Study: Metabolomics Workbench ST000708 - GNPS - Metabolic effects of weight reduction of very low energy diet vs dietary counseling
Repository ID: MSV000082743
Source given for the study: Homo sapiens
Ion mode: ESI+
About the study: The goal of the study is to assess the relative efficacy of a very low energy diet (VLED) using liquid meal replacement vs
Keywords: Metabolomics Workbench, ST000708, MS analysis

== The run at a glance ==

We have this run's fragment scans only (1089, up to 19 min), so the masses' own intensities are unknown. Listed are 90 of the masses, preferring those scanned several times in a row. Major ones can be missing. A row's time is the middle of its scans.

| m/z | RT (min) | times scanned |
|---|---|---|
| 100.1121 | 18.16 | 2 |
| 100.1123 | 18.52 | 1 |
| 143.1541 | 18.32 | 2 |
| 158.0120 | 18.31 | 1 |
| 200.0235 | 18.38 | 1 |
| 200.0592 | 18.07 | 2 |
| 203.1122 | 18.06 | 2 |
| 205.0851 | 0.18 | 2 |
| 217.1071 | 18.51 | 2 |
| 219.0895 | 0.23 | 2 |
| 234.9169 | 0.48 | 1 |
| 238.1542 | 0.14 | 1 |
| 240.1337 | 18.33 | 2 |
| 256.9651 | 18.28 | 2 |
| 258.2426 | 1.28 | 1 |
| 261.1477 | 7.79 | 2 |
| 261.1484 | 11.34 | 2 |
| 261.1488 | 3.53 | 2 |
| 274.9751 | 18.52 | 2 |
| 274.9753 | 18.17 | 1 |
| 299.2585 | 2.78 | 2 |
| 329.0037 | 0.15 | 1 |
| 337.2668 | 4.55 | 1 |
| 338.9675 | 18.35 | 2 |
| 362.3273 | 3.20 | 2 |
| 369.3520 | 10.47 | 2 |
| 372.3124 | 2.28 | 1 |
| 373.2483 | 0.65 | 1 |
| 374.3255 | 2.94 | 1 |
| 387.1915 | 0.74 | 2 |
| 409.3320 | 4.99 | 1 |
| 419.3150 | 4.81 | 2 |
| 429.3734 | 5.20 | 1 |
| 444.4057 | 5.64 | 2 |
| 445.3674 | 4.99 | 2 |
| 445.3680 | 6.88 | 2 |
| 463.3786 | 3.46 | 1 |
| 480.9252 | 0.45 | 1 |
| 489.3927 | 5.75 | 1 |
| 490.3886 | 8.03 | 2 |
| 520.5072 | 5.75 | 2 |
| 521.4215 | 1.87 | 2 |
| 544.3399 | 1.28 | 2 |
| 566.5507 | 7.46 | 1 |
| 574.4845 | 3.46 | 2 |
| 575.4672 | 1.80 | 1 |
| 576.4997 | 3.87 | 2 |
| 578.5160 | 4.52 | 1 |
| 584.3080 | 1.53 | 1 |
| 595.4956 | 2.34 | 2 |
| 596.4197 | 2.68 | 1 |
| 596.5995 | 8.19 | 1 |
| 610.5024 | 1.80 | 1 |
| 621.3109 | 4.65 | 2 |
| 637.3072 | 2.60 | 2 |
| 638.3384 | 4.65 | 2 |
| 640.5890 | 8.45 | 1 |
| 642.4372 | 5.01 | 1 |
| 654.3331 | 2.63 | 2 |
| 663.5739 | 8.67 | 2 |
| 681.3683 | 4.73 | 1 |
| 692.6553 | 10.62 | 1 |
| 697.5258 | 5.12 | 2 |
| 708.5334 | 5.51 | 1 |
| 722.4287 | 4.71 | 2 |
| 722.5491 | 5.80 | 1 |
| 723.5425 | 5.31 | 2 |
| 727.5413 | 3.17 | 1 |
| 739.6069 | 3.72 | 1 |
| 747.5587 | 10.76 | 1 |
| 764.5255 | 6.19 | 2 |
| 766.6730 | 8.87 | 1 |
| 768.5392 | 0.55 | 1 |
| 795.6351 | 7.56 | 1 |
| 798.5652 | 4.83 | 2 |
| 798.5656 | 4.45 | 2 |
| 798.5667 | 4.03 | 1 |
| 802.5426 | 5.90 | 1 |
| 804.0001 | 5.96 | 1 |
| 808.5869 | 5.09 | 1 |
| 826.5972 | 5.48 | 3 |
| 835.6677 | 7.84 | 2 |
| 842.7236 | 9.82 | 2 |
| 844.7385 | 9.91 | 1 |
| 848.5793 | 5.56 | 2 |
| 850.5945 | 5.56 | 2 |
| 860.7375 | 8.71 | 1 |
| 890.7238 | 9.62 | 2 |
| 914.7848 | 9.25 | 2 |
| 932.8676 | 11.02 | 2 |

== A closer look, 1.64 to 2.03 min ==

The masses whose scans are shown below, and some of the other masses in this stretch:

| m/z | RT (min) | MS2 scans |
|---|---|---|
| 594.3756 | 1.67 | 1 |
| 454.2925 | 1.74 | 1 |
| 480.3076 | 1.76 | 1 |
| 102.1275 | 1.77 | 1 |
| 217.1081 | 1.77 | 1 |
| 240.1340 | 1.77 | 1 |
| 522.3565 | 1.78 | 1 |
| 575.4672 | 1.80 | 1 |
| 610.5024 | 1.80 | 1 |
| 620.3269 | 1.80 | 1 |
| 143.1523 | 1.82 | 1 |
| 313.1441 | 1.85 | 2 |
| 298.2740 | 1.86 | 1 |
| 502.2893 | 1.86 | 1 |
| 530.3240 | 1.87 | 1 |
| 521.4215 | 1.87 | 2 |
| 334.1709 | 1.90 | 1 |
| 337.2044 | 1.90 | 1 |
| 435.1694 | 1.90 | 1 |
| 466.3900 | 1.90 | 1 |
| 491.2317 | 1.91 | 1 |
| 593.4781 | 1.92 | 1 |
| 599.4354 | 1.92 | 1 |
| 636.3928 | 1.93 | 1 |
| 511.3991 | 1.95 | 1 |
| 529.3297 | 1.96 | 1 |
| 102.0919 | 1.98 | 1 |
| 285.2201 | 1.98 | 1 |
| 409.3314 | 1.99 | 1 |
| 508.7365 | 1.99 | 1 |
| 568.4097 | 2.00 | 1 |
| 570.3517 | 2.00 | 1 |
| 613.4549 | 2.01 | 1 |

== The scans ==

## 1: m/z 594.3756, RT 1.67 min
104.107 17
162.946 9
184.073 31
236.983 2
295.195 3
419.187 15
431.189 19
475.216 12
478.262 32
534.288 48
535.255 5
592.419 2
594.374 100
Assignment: The ion is C29H57NO9P+.

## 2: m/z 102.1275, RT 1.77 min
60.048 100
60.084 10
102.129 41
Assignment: Ion formula probably C6H16N+. Some main peaks are unassigned, so the spectrum may be mixed.

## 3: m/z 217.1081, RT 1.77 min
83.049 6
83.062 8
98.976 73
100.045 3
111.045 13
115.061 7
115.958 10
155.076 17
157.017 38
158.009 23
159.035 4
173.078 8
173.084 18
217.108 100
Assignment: Ion formula probably C10H17O5+. This spectrum alone may not be enough to confirm it.

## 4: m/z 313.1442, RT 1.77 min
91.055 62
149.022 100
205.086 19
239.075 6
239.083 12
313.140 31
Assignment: The ion is C19H21O4+. A better scan would help confirm this.

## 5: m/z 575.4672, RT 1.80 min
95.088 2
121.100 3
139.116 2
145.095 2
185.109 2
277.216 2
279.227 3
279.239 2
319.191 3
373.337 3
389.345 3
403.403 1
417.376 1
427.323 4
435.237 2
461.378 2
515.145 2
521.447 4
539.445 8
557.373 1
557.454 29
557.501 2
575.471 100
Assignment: Mass differences fit H2O to 557.454, 2 H2O to 539.445. Small ions: 121.100 C9H13+.

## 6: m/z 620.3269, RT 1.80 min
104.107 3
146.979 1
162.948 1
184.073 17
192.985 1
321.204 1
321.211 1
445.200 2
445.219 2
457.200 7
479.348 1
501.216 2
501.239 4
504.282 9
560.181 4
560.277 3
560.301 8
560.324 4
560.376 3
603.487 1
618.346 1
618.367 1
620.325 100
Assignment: Mass differences fit C2H4O2 to 560.301. Small ions: 104.107 C5H14NO+. Commonly read as 104.107 (choline), though other structures fit.

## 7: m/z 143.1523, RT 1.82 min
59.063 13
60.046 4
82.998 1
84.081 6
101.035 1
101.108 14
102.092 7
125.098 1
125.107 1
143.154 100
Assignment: Ion C8H19N2+, likely [M+H]+ of C8H18N2; structure open.

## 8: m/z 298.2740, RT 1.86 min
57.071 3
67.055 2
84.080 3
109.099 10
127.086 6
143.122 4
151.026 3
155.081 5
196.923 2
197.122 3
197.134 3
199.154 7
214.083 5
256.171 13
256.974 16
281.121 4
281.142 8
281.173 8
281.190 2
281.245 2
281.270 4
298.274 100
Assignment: Ion formula probably C18H36NO2+.

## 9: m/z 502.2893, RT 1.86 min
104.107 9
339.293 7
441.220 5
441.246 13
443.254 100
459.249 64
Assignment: Probably LPE 18:1, C23H46NO7P, as [M+Na]+. (p = 0.77).
Peak formulas, by exact mass: 104.107 C5H14NO+ | 459.249 C21H41NaO7P+ (loss of C2H5N)

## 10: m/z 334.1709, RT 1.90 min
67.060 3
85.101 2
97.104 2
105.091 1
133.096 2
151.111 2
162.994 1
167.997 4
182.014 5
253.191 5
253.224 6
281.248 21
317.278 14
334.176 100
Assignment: Small ions: 133.096 C5H13N2O2+, 85.101 C6H13+.

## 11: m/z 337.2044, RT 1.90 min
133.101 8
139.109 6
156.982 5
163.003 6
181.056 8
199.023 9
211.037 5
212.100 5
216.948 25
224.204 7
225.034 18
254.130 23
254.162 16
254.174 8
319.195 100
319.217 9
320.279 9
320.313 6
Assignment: Small ions: 133.101 C10H13+. Candidate ion formulas, none certain: C18H30N2O2P+ 0.11.

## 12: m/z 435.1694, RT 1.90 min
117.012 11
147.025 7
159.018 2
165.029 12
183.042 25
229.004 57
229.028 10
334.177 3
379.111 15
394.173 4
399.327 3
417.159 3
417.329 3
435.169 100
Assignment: Ion formula probably C19H33O7P2+. A better scan would help confirm this.

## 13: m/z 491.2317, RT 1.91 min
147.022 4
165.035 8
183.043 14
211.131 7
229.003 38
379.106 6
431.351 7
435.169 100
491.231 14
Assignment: Ion formula probably C23H41O7P2+. (p = 0.59).
Peak formulas, by exact mass: 229.003 C5H11O6P2+ | 379.106 C15H25O7P2+ (loss of C8H16) | 435.169 C19H33O7P2+ (loss of C4H8) | 491.231 precursor

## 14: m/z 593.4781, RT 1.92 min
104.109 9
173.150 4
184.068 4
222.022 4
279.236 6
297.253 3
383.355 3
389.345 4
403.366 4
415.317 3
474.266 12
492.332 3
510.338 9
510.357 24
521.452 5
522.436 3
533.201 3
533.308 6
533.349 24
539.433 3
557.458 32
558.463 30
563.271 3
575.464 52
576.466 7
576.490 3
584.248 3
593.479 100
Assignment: Ion formula probably C36H65O6+. (p = 0.84).
Peak formulas, by exact mass: 539.433 C32H59O6+ (loss of C4H6) | 557.458 C36H61O4+ (loss of 2 H2O) | 558.463 C36H62O4+• | 575.464 C36H63O5+ (loss of H2O) | 593.479 precursor

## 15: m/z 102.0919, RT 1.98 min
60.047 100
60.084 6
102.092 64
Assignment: Ion formula probably C5H12NO+. Some main peaks are unassigned, so the spectrum may be mixed.

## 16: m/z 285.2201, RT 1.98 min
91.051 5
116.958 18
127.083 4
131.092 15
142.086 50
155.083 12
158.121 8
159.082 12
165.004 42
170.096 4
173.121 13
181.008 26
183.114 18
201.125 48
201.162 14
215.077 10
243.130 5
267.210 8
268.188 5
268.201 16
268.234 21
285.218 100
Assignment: Mass differences fit H2O to 267.210.

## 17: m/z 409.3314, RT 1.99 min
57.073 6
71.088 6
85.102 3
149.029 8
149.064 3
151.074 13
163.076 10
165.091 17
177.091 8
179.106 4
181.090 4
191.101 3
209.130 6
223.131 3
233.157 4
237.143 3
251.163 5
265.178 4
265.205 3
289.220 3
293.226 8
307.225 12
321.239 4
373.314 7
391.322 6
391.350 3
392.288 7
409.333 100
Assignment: Ion formula probably C25H45O4+.

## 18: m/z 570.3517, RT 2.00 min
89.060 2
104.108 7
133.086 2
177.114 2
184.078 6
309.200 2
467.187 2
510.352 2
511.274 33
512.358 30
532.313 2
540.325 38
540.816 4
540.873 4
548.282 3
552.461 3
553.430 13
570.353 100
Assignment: Ion formula probably C28H54NNaO7P+. A better scan would help confirm this.

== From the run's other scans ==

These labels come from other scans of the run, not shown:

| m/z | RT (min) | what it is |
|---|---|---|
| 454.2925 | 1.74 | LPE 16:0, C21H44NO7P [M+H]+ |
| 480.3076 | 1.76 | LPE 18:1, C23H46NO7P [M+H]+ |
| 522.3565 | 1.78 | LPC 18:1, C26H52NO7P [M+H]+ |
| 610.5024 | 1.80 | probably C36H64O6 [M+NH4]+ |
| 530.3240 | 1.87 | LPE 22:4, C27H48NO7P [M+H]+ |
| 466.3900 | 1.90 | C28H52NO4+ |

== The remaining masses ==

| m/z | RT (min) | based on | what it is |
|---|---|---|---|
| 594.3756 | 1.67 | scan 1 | probably C29H57NO9P+ |
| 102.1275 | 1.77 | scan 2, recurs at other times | tentatively C6H16N+ (the spectrum may be mixed) (perhaps background, or a peak's tail) |
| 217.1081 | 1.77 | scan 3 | tentatively C10H17O5+ |
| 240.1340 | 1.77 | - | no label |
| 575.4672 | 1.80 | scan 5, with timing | probably [M+H-H2O]+ of the molecule that gives 610.5024 (C36H64O6) |
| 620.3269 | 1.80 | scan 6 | no label |
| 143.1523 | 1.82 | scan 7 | probably C8H18N2 [M+H]+ |
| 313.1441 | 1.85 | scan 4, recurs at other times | probably C19H21O4+ (perhaps background, or a peak's tail) |
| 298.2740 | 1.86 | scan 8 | tentatively C18H36NO2+ |
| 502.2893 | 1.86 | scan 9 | likely LPE 18:1, C23H46NO7P [M+Na]+ |
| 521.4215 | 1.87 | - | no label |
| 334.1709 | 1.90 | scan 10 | no label |
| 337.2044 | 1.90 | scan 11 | no label |
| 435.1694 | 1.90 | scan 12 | tentatively C19H33O7P2+ |
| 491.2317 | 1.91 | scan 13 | tentatively C23H41O7P2+ |
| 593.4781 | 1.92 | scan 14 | tentatively C36H65O6+ |
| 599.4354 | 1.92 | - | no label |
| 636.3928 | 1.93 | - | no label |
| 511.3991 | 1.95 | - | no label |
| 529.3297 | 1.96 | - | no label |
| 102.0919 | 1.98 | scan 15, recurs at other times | tentatively C5H12NO+ (the spectrum may be mixed) (perhaps background, or a peak's tail) |
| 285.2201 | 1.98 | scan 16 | no label |
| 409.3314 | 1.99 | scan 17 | tentatively C25H45O4+ |
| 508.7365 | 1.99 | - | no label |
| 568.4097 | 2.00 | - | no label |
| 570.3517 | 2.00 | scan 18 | tentatively C28H54NNaO7P+ |
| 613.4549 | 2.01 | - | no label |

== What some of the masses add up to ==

- At 1.80 min, 2 masses probably come from one molecule, C36H64O6: 610.5024 [M+NH4]+ and 575.4672 [M+H-H2O]+.